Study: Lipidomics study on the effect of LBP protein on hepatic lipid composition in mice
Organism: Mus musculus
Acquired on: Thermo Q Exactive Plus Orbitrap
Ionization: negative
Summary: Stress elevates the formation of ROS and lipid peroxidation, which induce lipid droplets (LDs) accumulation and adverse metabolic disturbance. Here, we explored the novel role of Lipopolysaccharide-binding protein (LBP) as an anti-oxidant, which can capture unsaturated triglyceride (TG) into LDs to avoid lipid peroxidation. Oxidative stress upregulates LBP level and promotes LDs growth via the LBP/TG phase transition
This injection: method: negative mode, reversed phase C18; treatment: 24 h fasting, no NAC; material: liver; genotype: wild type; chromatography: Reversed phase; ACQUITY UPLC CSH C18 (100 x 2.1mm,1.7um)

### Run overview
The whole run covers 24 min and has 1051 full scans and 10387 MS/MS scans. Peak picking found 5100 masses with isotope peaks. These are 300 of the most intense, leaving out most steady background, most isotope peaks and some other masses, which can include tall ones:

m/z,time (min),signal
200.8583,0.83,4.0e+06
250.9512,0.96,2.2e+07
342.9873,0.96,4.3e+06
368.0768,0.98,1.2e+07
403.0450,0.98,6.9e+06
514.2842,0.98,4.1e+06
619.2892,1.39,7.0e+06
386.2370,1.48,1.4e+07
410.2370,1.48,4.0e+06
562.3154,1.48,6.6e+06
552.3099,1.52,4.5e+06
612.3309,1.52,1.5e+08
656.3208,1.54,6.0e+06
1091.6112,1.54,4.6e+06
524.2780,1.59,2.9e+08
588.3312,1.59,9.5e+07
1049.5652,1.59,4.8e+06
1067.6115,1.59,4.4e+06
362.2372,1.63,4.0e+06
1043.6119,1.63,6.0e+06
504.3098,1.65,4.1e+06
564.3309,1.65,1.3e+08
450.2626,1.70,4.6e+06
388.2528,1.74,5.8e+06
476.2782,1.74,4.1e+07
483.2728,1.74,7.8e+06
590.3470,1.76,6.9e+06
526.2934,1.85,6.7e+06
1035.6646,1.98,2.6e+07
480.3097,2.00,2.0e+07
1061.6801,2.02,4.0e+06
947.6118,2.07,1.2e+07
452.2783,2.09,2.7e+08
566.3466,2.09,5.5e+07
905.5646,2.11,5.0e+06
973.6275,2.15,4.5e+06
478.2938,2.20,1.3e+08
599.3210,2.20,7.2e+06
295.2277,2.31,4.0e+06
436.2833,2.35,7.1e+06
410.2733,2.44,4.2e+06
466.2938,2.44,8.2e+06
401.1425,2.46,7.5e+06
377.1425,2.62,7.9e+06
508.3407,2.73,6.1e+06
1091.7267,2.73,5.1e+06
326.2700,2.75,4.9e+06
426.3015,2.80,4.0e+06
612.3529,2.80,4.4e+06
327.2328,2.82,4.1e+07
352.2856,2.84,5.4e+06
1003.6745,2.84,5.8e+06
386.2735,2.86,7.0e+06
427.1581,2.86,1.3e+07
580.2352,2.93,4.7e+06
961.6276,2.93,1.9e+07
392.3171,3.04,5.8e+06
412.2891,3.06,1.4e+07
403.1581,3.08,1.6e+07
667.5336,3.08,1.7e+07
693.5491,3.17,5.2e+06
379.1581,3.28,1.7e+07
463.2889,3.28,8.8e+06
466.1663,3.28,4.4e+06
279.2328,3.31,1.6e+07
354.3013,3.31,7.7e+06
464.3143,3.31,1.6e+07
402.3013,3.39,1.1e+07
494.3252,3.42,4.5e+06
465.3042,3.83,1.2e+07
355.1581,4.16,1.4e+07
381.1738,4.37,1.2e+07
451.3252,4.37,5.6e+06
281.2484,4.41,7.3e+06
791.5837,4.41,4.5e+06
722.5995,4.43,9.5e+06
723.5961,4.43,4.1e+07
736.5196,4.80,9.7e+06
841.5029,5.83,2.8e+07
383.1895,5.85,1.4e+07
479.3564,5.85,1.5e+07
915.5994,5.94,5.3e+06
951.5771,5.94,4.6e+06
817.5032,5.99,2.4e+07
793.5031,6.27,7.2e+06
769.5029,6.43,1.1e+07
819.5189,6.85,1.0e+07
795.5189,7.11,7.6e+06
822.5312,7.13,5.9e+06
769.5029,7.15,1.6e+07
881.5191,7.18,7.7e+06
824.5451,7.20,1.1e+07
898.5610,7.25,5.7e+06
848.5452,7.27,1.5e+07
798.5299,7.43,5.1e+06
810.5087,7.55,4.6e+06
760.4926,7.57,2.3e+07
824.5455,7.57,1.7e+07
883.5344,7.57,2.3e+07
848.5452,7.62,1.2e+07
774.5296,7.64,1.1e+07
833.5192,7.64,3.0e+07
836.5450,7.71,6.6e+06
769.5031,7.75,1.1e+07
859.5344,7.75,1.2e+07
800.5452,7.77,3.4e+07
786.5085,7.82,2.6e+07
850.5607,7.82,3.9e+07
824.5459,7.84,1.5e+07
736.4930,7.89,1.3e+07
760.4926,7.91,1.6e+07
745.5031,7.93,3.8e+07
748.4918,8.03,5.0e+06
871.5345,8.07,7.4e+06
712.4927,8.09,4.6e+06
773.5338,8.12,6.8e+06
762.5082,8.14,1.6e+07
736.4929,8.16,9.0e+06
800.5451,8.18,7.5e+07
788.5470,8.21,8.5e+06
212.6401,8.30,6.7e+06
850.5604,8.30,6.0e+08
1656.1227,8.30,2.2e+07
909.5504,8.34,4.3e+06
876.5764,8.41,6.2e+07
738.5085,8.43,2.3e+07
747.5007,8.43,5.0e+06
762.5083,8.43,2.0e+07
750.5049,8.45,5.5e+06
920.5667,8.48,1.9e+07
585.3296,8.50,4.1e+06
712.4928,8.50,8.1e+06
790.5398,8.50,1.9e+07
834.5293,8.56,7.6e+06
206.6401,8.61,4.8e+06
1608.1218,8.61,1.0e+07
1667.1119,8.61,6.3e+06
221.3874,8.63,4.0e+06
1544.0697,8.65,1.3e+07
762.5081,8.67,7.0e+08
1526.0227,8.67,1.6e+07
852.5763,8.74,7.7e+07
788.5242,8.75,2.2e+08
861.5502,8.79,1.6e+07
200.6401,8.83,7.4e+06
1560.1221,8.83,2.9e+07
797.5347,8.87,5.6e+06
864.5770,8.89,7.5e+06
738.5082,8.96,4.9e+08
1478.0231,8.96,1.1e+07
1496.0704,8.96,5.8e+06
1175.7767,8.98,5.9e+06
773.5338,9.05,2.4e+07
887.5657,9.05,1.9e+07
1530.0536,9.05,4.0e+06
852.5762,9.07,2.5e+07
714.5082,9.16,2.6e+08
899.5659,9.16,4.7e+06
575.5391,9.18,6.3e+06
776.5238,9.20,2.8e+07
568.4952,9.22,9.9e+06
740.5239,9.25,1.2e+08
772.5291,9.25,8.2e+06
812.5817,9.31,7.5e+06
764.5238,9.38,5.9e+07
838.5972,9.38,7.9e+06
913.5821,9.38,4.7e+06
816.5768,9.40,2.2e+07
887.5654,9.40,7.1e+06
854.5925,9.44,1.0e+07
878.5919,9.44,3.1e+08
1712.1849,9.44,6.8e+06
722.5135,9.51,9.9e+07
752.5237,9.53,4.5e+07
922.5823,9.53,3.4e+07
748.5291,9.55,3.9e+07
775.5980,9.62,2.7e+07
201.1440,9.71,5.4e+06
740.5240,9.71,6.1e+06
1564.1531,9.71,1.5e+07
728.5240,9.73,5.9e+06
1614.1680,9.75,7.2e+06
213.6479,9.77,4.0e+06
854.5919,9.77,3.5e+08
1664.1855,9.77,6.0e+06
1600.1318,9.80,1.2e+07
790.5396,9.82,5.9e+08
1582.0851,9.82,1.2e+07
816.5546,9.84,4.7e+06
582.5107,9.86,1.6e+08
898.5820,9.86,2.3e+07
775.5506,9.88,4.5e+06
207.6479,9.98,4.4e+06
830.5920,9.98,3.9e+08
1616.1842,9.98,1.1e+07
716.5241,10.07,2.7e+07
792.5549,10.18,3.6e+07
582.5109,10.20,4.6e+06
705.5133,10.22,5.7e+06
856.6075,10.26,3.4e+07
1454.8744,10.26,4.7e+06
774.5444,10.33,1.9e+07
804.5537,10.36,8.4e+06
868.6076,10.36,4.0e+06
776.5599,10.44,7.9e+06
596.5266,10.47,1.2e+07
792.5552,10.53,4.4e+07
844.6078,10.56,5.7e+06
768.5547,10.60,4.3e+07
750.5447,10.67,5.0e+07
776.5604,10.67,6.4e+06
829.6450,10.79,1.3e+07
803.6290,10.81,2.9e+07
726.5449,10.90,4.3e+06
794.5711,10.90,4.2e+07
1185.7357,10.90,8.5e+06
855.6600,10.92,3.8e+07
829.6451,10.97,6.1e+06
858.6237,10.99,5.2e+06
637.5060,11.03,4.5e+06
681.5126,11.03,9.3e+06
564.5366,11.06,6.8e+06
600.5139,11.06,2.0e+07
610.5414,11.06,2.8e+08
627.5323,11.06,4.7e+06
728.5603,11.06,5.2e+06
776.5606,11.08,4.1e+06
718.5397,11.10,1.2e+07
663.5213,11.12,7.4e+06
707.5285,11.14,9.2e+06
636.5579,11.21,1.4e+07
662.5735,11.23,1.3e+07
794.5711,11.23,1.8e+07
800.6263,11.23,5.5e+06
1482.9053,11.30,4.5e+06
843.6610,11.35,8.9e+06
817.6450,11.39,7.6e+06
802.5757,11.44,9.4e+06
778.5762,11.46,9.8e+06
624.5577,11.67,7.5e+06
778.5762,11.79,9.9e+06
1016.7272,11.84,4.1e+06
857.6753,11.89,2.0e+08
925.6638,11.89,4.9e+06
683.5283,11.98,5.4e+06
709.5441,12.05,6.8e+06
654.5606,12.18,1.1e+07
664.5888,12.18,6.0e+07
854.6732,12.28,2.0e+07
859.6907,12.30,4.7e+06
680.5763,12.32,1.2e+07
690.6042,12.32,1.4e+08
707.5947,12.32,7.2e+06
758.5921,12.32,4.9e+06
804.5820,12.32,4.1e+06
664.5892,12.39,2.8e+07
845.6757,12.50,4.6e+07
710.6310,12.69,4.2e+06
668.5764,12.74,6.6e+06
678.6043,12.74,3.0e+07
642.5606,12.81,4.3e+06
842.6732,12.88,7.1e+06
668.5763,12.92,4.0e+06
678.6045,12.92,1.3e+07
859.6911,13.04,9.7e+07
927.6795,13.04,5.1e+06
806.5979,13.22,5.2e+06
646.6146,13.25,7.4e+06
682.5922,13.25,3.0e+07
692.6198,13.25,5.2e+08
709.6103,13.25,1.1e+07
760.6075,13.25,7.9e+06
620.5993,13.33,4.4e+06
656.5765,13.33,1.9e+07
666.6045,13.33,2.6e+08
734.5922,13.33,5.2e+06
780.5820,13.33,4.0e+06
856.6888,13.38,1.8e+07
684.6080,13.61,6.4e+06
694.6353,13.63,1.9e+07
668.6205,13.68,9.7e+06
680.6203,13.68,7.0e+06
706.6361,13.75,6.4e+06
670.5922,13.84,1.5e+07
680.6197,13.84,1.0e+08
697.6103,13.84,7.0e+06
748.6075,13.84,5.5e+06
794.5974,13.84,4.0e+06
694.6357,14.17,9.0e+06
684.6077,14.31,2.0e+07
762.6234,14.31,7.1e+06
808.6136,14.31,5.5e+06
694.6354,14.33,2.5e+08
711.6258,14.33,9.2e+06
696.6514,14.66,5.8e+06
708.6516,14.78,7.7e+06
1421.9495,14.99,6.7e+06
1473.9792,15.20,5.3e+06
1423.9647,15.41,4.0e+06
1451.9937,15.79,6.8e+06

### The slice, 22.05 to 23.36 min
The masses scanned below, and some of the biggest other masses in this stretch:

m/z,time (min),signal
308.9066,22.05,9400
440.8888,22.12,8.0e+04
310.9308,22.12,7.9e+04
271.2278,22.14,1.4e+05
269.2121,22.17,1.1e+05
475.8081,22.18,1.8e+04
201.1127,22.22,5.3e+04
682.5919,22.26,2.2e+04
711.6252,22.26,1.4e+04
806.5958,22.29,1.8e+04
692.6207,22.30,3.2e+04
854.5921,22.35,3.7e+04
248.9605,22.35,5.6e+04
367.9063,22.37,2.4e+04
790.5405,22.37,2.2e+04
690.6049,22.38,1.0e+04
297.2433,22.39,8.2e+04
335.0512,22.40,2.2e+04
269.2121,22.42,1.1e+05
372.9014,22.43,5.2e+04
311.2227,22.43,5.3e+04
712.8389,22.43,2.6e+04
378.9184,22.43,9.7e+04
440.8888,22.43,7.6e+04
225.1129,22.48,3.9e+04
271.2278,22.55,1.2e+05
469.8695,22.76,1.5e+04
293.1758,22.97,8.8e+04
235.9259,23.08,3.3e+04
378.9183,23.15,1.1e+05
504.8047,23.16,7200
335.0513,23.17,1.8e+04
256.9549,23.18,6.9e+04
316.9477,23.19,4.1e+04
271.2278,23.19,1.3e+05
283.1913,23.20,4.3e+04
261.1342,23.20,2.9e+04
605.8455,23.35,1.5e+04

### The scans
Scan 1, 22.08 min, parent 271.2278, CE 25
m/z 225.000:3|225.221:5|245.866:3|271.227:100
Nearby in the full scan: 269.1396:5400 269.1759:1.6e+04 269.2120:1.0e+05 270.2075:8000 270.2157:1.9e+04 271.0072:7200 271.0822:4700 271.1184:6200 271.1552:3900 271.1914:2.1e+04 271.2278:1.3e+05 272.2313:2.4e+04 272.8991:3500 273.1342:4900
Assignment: The ion is C16H31O3-.

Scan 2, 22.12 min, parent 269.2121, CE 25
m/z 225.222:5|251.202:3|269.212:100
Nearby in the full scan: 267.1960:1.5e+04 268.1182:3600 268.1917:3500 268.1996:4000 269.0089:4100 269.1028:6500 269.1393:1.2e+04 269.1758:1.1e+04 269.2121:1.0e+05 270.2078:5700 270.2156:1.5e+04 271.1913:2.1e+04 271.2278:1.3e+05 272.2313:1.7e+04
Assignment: Tentative composition C16H29O3-. This scan alone may not settle the call.
Assigned peaks:
225.222 C15H29O- (loss of CO2)
251.202 C16H27O2- (loss of H2O)
269.212 C16H29O3- precursor

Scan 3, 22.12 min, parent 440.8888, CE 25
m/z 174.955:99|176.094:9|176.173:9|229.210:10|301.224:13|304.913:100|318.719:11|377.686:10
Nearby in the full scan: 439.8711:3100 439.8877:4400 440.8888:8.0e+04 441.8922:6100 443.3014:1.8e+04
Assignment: Reads as inorganic or metal-containing ion. This scan alone may not settle the call.

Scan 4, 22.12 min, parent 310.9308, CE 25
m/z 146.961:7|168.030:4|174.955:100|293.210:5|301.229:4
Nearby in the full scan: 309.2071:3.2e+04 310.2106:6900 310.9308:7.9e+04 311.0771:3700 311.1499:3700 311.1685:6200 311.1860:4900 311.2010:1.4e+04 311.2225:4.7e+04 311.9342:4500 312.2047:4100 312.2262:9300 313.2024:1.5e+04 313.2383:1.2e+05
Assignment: Reads as inorganic or metal-containing ion. The spectrum may be mixed.

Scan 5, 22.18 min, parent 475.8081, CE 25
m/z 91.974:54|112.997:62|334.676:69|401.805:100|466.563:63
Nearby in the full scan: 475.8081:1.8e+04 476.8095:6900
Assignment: Reads as inorganic or metal-containing ion.

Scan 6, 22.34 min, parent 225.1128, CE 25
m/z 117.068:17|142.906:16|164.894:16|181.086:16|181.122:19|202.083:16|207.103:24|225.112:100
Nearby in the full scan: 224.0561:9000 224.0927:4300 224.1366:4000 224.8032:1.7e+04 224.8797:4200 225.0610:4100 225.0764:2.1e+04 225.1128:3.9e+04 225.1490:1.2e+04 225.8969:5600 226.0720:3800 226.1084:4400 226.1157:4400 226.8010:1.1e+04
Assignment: Tentative composition C12H17O4-. This scan alone may not settle the call. The spectrum may be mixed.

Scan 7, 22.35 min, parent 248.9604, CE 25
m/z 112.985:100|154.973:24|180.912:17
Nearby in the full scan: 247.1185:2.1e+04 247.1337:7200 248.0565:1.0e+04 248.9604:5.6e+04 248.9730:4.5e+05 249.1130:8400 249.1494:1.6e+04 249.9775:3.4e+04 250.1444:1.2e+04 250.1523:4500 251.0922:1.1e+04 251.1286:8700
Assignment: Reads as inorganic or metal-containing ion. The spectrum may be mixed.

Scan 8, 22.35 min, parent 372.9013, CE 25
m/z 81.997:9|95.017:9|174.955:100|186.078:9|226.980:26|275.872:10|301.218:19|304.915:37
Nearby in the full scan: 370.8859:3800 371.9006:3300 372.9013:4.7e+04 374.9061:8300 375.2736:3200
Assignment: Reads as inorganic or metal-containing ion. This scan alone may not settle the call.

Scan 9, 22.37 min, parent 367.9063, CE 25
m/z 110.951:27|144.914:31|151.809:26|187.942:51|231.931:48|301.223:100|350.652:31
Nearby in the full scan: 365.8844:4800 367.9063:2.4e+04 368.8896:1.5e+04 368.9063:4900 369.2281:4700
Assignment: Reads as inorganic or metal-containing ion. This scan alone may not settle the call.

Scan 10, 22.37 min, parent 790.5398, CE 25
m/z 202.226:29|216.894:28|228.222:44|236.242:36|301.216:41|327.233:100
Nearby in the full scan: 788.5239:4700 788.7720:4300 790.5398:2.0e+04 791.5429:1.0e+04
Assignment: Likely the lipid PE 40:6 (C45H78NO8P, [M-H]-).
Assigned peaks:
301.216 C20H29O2-
327.233 C22H31O2-

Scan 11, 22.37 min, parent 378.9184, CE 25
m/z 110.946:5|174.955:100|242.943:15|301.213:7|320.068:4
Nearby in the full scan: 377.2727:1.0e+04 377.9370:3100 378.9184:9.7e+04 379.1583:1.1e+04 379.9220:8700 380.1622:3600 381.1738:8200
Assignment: Reads as inorganic or metal-containing ion. This scan alone may not settle the call.

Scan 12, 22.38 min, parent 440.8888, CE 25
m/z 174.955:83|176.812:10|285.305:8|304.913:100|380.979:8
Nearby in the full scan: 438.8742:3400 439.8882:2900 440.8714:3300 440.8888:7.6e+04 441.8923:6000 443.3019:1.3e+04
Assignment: Reads as inorganic or metal-containing ion.

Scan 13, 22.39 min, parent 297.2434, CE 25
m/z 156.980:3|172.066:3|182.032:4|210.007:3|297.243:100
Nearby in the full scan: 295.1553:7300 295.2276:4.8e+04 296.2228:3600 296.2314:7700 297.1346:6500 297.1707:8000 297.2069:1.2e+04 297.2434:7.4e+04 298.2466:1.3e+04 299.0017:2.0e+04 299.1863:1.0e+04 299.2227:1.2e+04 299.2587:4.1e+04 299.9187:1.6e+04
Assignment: Tentative composition C18H33O3-.

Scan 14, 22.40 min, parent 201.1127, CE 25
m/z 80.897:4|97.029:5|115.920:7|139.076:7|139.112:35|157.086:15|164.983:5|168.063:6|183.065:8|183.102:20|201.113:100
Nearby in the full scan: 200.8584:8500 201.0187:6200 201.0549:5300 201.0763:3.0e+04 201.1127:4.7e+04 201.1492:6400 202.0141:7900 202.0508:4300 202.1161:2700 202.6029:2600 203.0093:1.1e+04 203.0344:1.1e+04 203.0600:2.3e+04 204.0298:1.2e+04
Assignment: The ion is C10H17O4-. The spectrum may be mixed.

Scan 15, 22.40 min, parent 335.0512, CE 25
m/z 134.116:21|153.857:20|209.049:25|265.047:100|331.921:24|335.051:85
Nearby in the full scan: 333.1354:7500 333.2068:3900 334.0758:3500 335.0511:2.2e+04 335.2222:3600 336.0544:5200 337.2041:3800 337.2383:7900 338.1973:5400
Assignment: Likely Bisphenol AF, Oc1ccc(C(c2ccc(O)cc2)(C(F)(F)F)C(F)(F)F)cc1 (C15H10F6O2, [M-H]-).
Chance of each structure for C15H10F6O2 [M-H]-:
Bisphenol AF, Oc1ccc(C(c2ccc(O)cc2)(C(F)(F)F)C(F)(F)F)cc1 71%
Oc1ccccc1C(c1ccccc1O)(C(F)(F)F)C(F)(F)F 5%
not listed 24%
Assigned peaks:
265.047 C14H8F3O2- (piece *C(c1ccc(O)cc1)(c1ccc(O)cc1)C(F)(F)F)
335.051 C15H9F6O2- precursor

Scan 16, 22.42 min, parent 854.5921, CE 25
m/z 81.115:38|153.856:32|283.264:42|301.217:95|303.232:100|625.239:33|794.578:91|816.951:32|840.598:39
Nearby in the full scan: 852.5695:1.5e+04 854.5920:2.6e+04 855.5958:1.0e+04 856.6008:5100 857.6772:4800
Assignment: Ion C47H85NO10P-, likely [M+HCOO]- of C46H84NO8P; structure open.

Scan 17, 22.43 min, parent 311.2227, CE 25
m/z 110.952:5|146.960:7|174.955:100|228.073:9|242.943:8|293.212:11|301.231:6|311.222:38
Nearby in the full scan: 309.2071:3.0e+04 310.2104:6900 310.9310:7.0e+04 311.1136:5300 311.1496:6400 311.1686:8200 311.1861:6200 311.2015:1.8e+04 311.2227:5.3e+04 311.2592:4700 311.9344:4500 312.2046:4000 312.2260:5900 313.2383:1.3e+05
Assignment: Tentative composition C18H31O4-. Some main peaks are unassigned, so the spectrum may be mixed. The spectrum may be mixed.

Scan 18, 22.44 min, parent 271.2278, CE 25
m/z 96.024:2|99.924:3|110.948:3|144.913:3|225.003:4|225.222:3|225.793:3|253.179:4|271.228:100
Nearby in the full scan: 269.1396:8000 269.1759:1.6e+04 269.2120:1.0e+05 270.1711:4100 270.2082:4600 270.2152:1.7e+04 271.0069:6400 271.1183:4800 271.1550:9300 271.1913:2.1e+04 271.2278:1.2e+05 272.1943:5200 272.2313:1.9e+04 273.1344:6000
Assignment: Tentative composition C16H31O3-.

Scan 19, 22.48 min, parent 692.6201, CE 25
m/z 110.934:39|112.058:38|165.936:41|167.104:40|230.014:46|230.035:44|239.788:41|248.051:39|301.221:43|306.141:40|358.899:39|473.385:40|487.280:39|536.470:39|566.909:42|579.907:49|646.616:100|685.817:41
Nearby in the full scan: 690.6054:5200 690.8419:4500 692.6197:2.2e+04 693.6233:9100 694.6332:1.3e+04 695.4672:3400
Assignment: Tentative composition C43H82NO5-. Some main peaks are unassigned, so the spectrum may be mixed.

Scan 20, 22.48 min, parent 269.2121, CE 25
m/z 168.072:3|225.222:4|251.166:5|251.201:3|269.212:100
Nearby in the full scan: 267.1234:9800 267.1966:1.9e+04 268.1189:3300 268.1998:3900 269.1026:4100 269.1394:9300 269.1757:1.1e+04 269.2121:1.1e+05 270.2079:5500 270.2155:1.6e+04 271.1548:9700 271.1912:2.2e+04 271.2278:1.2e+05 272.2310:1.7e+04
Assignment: Tentative composition C16H29O3-.

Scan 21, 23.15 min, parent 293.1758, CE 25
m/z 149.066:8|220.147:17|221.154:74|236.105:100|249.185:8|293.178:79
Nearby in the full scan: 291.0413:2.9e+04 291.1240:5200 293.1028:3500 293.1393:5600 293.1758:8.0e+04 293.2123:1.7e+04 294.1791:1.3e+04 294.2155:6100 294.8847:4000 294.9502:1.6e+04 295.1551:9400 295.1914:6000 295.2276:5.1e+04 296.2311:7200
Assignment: Candidate ion formulas, none certain: C17H25O4-, score 0.86. Assuming C17H25O4-: peaks explained: 249.185 C16H25O2-, 221.154 C14H21O2-. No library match.

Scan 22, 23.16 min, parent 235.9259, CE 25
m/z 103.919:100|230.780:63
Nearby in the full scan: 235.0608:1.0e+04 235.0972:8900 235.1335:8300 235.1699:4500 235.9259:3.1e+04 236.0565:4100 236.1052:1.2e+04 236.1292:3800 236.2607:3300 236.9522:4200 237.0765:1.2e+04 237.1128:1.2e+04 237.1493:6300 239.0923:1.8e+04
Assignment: Reads as inorganic or metal-containing ion. This scan alone may not settle the call.

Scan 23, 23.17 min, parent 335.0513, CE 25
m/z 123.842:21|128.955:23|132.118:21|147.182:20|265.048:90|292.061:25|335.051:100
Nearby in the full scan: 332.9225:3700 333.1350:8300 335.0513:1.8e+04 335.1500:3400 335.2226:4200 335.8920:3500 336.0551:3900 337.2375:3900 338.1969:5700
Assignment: [M-H]- of C15H10F6O2; best candidate, uncertain: Bisphenol AF, Oc1ccc(C(c2ccc(O)cc2)(C(F)(F)F)C(F)(F)F)cc1.

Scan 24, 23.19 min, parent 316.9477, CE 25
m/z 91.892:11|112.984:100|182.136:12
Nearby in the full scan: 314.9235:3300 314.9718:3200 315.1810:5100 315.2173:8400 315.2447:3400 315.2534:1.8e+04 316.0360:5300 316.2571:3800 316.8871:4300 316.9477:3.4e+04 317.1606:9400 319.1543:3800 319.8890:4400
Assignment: Reads as inorganic or metal-containing ion. This scan alone may not settle the call.

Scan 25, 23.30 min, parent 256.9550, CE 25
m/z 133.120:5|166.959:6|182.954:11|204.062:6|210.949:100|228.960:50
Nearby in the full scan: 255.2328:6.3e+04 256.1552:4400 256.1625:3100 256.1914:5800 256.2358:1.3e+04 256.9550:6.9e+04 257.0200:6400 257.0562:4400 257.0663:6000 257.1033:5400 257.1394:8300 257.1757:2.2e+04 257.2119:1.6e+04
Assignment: Reads as inorganic or metal-containing ion. The spectrum may be mixed.

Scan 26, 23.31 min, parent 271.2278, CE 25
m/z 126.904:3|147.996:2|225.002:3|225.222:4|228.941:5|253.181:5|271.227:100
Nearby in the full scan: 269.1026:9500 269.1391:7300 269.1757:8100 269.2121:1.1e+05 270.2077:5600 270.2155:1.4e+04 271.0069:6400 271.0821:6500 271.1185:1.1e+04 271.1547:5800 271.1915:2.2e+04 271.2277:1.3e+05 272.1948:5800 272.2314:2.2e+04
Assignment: Tentative composition C16H31O3-.

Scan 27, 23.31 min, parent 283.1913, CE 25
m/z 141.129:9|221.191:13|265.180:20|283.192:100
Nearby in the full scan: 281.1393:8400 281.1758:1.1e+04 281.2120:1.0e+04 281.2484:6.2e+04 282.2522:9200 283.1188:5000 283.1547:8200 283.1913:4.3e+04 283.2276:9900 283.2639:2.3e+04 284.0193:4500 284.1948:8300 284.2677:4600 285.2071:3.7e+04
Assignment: A weak lead: FA 16:2;O2, C16H28O4, [M-H]-. The spectrum may be mixed.
Assigned peaks:
141.129 C9H17O-
221.191 C15H25O- (loss of CH2O3)
265.180 C16H25O3- (loss of H2O)
283.192 C16H27O4- precursor

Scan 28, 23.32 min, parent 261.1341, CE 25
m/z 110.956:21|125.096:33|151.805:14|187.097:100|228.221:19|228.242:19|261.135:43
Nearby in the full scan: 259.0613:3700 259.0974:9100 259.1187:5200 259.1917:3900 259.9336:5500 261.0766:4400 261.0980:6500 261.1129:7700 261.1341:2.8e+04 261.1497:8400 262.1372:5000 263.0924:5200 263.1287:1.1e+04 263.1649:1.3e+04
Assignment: The ion is C12H21O6-. This scan alone may not settle the call.
Assigned peaks:
125.096 C8H13O-
187.097 C9H15O4- (loss of C3H6O2)
261.135 C12H21O6- precursor

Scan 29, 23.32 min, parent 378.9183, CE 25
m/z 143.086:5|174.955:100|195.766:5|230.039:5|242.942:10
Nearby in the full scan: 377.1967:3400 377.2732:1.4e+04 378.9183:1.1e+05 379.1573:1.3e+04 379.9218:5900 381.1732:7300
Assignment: Reads as inorganic or metal-containing ion.

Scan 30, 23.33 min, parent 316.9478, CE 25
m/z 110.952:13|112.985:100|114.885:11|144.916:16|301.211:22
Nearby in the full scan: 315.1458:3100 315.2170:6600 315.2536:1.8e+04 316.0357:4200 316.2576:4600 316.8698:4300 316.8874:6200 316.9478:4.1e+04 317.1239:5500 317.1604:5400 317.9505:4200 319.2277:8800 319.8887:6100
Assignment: Reads as inorganic or metal-containing ion.

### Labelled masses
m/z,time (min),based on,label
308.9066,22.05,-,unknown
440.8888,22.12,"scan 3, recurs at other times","probably an inorganic or metal-containing ion (perhaps background, or a peak's tail)"
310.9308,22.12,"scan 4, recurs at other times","probably an inorganic or metal-containing ion (perhaps background, or a peak's tail)"
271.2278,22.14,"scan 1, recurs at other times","probably C16H31O3- (perhaps background, or a peak's tail)"
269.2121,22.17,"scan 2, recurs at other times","tentatively C16H29O3- (perhaps background, or a peak's tail)"
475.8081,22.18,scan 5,probably an inorganic or metal-containing ion
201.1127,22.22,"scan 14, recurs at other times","probably C10H17O4- (the spectrum may be mixed) (perhaps background, or a peak's tail)"
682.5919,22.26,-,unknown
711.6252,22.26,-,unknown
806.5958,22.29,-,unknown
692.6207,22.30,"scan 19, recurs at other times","tentatively C43H82NO5- (the spectrum may be mixed) (perhaps background, or a peak's tail)"
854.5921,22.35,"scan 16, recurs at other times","probably C46H84NO8P [M+HCOO]- (perhaps background, or a peak's tail)"
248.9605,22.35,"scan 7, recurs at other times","probably an inorganic or metal-containing ion (perhaps background, or a peak's tail)"
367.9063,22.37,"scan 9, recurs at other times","probably an inorganic or metal-containing ion (perhaps background, or a peak's tail)"
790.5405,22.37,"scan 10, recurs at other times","likely PE 40:6, C45H78NO8P [M-H]- (perhaps background, or a peak's tail)"
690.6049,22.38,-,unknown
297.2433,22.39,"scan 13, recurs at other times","tentatively C18H33O3- (perhaps background, or a peak's tail)"
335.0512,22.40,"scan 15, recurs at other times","likely Bisphenol AF, C15H10F6O2 [M-H]-, usually a lab contaminant (perhaps background, or a peak's tail)"
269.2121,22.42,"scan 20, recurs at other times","tentatively C16H29O3- (perhaps background, or a peak's tail)"
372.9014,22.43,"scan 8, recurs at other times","probably an inorganic or metal-containing ion (perhaps background, or a peak's tail)"
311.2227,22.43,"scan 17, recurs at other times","tentatively C18H31O4- (the spectrum may be mixed) (perhaps background, or a peak's tail)"
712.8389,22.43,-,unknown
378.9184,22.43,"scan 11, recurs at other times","probably an inorganic or metal-containing ion (perhaps background, or a peak's tail)"
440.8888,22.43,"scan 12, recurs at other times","probably an inorganic or metal-containing ion (perhaps background, or a peak's tail)"
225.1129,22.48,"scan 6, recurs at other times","tentatively C12H17O4- (the spectrum may be mixed) (perhaps background, or a peak's tail)"
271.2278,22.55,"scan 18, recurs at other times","tentatively C16H31O3- (perhaps background, or a peak's tail)"
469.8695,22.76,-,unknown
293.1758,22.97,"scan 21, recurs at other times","unknown (perhaps background, or a peak's tail)"
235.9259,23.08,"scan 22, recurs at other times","probably an inorganic or metal-containing ion (perhaps background, or a peak's tail)"
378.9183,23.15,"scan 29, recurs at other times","probably an inorganic or metal-containing ion (perhaps background, or a peak's tail)"
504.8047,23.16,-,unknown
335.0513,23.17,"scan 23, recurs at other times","tentatively Bisphenol AF, C15H10F6O2 [M-H]-, usually a lab contaminant (perhaps background, or a peak's tail)"
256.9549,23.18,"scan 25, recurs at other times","probably an inorganic or metal-containing ion (perhaps background, or a peak's tail)"
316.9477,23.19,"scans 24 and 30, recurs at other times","probably an inorganic or metal-containing ion (perhaps background, or a peak's tail)"
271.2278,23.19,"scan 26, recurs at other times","tentatively C16H31O3- (perhaps background, or a peak's tail)"
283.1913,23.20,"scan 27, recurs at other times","tentatively FA 16:2;O2, C16H28O4 [M-H]- (the spectrum may be mixed) (perhaps background, or a peak's tail)"
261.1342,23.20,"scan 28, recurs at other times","probably C12H21O6- (perhaps background, or a peak's tail)"
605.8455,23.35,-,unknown